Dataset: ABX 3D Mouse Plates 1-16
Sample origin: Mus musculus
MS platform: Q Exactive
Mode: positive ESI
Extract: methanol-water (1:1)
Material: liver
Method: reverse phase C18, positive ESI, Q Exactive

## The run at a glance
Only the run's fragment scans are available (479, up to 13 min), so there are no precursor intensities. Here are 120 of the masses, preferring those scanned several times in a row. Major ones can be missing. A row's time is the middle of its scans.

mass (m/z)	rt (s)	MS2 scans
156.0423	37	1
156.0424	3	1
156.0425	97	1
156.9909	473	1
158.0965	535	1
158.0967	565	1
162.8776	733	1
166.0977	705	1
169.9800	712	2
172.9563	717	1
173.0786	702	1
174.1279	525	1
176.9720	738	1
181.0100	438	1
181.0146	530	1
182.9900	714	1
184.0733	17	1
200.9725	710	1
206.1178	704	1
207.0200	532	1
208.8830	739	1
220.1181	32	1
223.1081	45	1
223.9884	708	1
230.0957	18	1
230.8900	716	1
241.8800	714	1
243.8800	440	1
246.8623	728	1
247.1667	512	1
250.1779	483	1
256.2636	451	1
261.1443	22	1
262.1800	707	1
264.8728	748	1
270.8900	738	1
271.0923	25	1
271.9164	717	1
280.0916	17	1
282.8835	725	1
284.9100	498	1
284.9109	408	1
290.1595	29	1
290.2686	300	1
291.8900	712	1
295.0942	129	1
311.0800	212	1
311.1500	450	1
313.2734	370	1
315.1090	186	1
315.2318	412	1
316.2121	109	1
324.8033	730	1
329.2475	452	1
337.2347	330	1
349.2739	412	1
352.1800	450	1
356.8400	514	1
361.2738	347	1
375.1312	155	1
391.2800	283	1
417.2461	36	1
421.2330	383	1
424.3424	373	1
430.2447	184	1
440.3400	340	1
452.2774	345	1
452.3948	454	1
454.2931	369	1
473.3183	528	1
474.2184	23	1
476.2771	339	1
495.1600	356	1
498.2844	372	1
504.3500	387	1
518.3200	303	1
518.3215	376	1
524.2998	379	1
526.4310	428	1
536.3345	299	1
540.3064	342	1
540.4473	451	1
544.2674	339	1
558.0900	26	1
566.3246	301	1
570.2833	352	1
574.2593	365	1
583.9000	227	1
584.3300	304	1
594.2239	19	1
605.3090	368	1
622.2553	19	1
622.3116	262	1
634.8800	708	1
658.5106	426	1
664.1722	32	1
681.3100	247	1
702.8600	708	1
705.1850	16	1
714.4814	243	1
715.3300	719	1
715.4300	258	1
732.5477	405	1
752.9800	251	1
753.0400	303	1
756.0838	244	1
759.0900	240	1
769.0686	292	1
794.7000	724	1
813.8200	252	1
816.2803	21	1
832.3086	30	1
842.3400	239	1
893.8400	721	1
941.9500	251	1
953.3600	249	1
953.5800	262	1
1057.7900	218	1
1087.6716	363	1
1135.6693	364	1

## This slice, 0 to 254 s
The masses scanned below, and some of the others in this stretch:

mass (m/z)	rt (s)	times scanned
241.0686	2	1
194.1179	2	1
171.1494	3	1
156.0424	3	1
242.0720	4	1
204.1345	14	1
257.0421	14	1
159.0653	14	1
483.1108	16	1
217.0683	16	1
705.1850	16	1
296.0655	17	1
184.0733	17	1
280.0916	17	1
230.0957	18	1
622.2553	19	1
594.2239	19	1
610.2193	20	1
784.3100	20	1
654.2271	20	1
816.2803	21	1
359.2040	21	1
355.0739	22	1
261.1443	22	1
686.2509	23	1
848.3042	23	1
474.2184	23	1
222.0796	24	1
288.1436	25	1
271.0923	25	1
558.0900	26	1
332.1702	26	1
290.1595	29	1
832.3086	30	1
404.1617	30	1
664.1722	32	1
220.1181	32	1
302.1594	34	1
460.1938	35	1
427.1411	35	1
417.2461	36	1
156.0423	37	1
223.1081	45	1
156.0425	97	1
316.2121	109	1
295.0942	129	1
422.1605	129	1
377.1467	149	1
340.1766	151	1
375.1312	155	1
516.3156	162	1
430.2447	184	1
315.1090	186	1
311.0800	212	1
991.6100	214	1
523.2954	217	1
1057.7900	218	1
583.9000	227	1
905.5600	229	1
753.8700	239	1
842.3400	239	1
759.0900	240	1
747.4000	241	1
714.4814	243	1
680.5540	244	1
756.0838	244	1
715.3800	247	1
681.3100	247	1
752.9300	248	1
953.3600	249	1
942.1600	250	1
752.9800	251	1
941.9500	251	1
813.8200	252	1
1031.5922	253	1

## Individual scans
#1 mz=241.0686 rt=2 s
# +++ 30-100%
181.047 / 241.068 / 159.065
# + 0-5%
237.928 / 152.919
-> Neutral losses: C2H4O2 to 181.047. [M+Na]+ of C9H14O6; best candidate, uncertain: triacetin, CC(=O)OCC(COC(C)=O)OC(C)=O. (p = 0.58).
Chance of each structure for C9H14O6 [M+Na]+: triacetin, CC(=O)OCC(COC(C)=O)OC(C)=O: 0.58; dimethyl 3-acetyloxypentanedioate, COC(=O)CC(CC(=O)OC)OC(C)=O: 0.05; other: 0.37

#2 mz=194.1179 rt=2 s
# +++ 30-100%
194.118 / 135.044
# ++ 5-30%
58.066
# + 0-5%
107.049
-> Neutral losses: C3H9N to 135.044. [M]+ of C11H16NO2; best candidate, uncertain: (4-carboxyphenyl)methyl-trimethylazanium, C[N+](C)(C)Cc1ccc(C(=O)O)cc1. (p = 0.58).
Chance of each structure for C11H16NO2 [M]+: (4-carboxyphenyl)methyl-trimethylazanium, C[N+](C)(C)Cc1ccc(C(=O)O)cc1: 0.58; (3-carboxyphenyl)methyl-trimethylazanium, C[N+](C)(C)Cc1cccc(C(=O)O)c1: 0.06; other: 0.36

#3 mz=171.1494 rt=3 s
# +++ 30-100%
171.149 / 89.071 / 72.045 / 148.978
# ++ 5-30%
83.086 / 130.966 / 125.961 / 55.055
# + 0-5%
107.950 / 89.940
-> C9H19N2O+; most likely C9H18N2O as [M+H]+. No structure assigned. (p = 0.89).
Chance of each structure for C9H18N2O [M+H]+: 3-Cyclohexyl-1,1-dimethylurea, CN(C)C(=O)NC1CCCCC1: 0.28; other: 0.72

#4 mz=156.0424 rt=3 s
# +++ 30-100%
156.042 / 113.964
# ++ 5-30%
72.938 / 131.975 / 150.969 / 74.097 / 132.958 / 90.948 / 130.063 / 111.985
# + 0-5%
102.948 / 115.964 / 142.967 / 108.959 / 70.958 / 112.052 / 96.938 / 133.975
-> Reads as inorganic or metal-containing ion. This scan alone may not settle the call. (p = 0.77)

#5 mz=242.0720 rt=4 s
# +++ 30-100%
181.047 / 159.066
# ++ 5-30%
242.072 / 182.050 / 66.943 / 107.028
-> [M+Na]+ of C9H14O6; best candidate, uncertain: triacetin, CC(=O)OCC(COC(C)=O)OC(C)=O. The selected precursor is its M+1 isotope peak. (p = 0.54)

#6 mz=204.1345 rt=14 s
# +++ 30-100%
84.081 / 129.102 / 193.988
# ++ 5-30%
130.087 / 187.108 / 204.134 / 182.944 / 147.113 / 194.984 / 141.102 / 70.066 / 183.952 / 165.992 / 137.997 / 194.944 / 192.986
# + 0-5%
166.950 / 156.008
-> Neutral losses: NH3 to 187.108, C2H5NO2 to 129.102. [M+H]+ of C8H17N3O3; probably GK dipeptide, NCCCCC(NC(=O)CN)C(=O)O or a near isomer. (p = 0.74)

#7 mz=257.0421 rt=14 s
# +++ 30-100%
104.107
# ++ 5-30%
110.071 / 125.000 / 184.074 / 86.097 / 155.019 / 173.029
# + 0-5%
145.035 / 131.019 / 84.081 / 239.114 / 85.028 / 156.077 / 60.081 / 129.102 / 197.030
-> Neutral losses: C5H8O4 to 125.000. Ion formula probably C7H14O8P+. Another ion of the same compound would help confirm this. Much of the strong signal is not assigned to this ion.

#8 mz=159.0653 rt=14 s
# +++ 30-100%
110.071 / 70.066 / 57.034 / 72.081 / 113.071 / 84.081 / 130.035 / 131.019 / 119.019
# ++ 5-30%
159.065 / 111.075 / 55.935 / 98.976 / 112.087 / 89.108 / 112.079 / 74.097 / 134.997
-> Small ions: 113.071 C5H9N2O+, 110.071 C5H8N3+, 57.034 C3H5O+. No confident formula. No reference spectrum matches.

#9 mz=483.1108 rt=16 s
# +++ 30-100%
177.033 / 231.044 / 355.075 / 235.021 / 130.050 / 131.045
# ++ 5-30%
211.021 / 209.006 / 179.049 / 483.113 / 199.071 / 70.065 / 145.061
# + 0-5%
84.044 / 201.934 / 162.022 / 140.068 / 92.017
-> Small ions: 145.061 C5H9N2O3+, 130.050 C5H8NO3+, 70.065 C4H8N+. No confident formula. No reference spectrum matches.

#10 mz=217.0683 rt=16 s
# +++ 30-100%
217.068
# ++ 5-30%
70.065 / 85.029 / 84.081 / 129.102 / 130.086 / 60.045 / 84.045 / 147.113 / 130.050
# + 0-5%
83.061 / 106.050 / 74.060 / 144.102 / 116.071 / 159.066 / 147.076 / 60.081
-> Small ions: 106.050 C3H8NO3+, 84.045 C4H6NO+, 83.061 C4H7N2+, 70.065 C4H8N+, 60.045 C2H6NO+. No confident formula. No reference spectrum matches.

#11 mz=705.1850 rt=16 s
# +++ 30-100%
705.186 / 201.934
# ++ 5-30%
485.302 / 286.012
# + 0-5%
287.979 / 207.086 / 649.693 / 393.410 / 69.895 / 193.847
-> The ion is C27H38NaO20+. This scan alone may not settle the call.

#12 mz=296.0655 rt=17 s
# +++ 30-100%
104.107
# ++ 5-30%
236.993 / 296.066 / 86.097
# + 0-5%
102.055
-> Neutral losses: C3H9N to 236.993. [M+K]+ of C8H20NO6P, probably Glycero-3-phosphocholine, C[N+](C)(C)CCOP(=O)([O-])OCC(O)CO. (p = 0.87).
Chance of each structure for C8H20NO6P [M+K]+: Glycero-3-phosphocholine, C[N+](C)(C)CCOP(=O)([O-])OCC(O)CO: 0.87; other: 0.13

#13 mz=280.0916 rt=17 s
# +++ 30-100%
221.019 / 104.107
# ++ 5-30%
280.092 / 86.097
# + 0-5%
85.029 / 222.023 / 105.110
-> Appears at about the same time as scan 12, and the two masses fit one molecule, C8H20NO6P, as [M+K]+ there and [M+Na]+ here. C8H20NO6P, seen as [M+Na]+; assigned to Glycero-3-phosphocholine, C[N+](C)(C)CCOP(=O)([O-])OCC(O)CO. (p = 0.98).
Chance of each structure for C8H20NO6P [M+Na]+: Glycero-3-phosphocholine, C[N+](C)(C)CCOP(=O)([O-])OCC(O)CO: 0.98; other: 0.02

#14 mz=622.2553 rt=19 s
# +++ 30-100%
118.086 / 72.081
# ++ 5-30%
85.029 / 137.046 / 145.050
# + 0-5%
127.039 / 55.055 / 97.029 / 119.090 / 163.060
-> Small ions: 137.046 C5H5N4O+, 118.086 C5H12NO2+, 85.029 C4H5O2+, 72.081 C4H10N+. No confident formula. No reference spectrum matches.

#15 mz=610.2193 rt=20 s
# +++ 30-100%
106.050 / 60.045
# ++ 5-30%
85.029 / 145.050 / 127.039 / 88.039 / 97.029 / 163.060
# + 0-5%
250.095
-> Small ions: 127.039 C6H7O3+, 106.050 C3H8NO3+, 88.039 C3H6NO2+, 85.029 C4H5O2+, 60.045 C2H6NO+. Formula candidates: C21H40NO19+ 0.90. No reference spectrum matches.

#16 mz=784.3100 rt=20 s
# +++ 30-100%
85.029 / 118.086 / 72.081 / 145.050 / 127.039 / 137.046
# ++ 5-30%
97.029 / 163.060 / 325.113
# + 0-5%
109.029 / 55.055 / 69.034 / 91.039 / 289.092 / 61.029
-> Small ions: 137.046 C5H5N4O+, 127.039 C6H7O3+, 118.086 C5H12NO2+, 85.029 C4H5O2+, 72.081 C4H10N+. No confident formula. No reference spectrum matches.

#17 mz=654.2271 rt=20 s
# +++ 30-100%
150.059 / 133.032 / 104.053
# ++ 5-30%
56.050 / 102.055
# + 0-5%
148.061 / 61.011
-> Small ions: 102.055 C4H8NO2+, 56.050 C3H6N+. No confident formula. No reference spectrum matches.

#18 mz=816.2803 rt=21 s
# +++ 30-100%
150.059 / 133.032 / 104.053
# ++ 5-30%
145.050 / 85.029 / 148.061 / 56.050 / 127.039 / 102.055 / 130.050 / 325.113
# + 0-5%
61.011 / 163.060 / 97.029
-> Small ions: 130.050 C5H8NO3+, 127.039 C6H7O3+, 102.055 C4H8NO2+, 85.029 C4H5O2+, 56.050 C3H6N+. No confident formula. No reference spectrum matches.

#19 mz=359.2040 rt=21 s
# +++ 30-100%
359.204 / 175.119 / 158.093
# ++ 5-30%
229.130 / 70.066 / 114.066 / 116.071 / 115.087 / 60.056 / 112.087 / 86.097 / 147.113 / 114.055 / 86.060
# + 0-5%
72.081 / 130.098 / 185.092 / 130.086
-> C14H27N6O5+; most likely C14H26N6O5 as [M+H]+. No structure assigned. (p = 0.75)

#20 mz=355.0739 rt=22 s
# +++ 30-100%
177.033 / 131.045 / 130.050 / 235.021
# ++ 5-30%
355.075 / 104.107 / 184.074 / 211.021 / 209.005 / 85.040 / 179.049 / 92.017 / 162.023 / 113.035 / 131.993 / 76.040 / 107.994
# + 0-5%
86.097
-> [M+H]+ of C10H18N4O6S2; probably Cys-Gly disulfide, NC(CSSCC(N)C(=O)NCC(=O)O)C(=O)NCC(=O)O or a near isomer. (p = 0.74)

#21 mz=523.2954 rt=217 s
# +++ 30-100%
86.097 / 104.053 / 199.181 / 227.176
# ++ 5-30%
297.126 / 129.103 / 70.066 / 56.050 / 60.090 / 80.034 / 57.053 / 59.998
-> C26H43N4O5S+; most likely C26H42N4O5S as [M+H]+. No structure assigned. (p = 0.72)

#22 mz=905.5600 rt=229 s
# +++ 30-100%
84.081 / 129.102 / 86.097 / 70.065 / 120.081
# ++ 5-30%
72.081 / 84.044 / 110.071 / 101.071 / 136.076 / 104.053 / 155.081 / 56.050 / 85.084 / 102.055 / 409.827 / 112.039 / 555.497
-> Small ions: 129.102 C6H13N2O+, 120.081 C8H10N+, 86.097 C5H12N+, 84.081 C5H10N+, 70.065 C4H8N+. No confident formula. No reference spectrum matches.

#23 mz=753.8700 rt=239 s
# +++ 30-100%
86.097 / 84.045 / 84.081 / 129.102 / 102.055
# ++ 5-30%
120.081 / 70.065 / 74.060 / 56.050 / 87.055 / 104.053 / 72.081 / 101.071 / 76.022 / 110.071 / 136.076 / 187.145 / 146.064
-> Small ions: 129.102 C6H13N2O+, 102.055 C4H8NO2+, 86.097 C5H12N+, 84.081 C5H10N+, 84.045 C4H6NO+. No confident formula. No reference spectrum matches.

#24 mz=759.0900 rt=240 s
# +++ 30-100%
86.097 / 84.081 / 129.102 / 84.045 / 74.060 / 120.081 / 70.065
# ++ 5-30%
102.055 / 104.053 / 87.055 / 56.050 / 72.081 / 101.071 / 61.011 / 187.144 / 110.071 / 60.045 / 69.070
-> Small ions: 120.081 C8H10N+, 86.097 C5H12N+, 84.081 C5H10N+, 84.045 C4H6NO+, 74.060 C3H8NO+. No confident formula. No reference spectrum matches.

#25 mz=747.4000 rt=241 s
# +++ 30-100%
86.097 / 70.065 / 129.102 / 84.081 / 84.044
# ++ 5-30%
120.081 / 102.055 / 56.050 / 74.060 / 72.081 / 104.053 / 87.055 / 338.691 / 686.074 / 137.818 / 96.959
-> Small ions: 129.102 C6H13N2O+, 86.097 C5H12N+, 84.081 C5H10N+, 84.044 C4H6NO+, 70.065 C4H8N+. Formula candidates: C46H55N2O7+ 0.17. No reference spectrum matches.

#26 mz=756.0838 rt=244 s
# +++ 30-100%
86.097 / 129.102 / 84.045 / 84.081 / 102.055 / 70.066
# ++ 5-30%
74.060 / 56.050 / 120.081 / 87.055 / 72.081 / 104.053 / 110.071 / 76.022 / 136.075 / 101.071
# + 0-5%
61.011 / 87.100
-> Small ions: 129.102 C6H13N2O+, 102.055 C4H8NO2+, 86.097 C5H12N+, 84.081 C5H10N+, 84.045 C4H6NO+. No confident formula. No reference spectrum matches.

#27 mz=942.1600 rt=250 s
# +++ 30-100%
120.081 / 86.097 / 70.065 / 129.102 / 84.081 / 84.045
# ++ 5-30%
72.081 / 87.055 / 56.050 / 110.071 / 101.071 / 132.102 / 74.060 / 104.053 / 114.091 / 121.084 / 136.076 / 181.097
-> Small ions: 129.102 C6H13N2O+, 120.081 C8H10N+, 86.097 C5H12N+, 84.081 C5H10N+, 70.065 C4H8N+. No confident formula. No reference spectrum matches.

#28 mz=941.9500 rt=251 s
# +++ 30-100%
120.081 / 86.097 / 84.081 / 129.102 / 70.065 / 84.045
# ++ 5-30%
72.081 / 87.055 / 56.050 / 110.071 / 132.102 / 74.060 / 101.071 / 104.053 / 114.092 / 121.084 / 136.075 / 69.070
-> Small ions: 129.102 C6H13N2O+, 120.081 C8H10N+, 86.097 C5H12N+, 84.081 C5H10N+, 70.065 C4H8N+. No confident formula. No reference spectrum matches.

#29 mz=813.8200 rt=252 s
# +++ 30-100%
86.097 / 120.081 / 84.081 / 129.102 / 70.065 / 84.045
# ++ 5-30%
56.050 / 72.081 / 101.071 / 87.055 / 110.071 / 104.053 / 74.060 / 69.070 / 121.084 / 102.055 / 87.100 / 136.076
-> Small ions: 129.102 C6H13N2O+, 120.081 C8H10N+, 86.097 C5H12N+, 84.081 C5H10N+, 70.065 C4H8N+. No confident formula. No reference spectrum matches.

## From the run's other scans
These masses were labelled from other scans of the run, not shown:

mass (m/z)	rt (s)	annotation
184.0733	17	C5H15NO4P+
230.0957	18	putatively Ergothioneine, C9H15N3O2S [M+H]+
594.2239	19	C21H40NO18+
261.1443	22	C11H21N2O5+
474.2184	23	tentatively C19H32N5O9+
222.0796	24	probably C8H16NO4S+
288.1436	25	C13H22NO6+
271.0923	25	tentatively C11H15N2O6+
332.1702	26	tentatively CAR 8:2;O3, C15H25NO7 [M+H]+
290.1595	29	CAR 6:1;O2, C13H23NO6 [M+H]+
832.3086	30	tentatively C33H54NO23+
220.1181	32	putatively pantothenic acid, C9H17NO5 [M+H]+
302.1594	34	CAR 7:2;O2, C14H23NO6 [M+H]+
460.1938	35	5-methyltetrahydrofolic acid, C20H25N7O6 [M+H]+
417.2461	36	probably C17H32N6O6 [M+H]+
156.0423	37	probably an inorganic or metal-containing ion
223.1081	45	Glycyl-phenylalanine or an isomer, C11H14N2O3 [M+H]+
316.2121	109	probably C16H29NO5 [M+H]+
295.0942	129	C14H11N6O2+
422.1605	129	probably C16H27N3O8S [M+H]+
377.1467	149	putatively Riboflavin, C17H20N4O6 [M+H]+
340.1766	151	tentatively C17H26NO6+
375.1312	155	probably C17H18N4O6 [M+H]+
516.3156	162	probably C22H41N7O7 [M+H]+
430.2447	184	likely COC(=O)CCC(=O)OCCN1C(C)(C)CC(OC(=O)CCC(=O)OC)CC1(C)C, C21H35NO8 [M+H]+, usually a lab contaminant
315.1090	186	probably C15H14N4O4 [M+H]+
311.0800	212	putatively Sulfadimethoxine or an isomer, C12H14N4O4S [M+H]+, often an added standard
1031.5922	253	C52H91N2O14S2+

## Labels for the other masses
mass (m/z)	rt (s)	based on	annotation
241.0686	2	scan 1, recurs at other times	tentatively triacetin, C9H14O6 [M+Na]+ (perhaps background, or a peak's tail)
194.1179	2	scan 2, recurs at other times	tentatively (4-carboxyphenyl)methyl-trimethylazanium, C11H16NO2 [M]+, usually a lab contaminant (perhaps background, or a peak's tail)
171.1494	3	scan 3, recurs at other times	probably C9H18N2O [M+H]+ (perhaps background, or a peak's tail)
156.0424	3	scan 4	probably an inorganic or metal-containing ion
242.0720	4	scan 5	perhaps an isotope peak of C9H14NaO6+
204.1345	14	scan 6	likely GK dipeptide or an isomer, C8H17N3O3 [M+H]+
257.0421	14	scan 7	tentatively C7H14O8P+ (the spectrum may be mixed)
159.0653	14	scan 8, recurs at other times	no label (perhaps background, or a peak's tail)
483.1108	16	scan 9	no label
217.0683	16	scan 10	no label
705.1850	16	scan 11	probably C27H38NaO20+
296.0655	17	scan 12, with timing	probably [M+K]+ of the molecule that gives 280.0916 (Glycero-3-phosphocholine)
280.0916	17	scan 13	Glycero-3-phosphocholine, C8H20NO6P [M+Na]+
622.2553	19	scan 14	no label
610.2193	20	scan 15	no label
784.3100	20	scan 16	no label
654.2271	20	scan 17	no label
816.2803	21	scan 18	no label
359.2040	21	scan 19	probably C14H26N6O5 [M+H]+
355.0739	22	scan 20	likely Cys-Gly disulfide or an isomer, C10H18N4O6S2 [M+H]+
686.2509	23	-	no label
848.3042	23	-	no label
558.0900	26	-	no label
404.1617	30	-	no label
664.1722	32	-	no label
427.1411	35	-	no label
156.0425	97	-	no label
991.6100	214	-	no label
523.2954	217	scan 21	probably C26H42N4O5S [M+H]+
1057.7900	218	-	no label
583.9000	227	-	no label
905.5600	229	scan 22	no label
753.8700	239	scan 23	no label
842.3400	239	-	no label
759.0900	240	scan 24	no label
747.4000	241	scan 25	no label
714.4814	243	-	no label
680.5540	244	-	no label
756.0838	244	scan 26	no label
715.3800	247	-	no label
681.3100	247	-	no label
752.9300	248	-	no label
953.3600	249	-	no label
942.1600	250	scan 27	no label
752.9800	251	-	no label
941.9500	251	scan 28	no label
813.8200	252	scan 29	no label

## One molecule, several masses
- At 17 s, 2 masses probably come from one molecule, Glycero-3-phosphocholine (C8H20NO6P): 280.0916 [M+Na]+ and 296.0655 [M+K]+.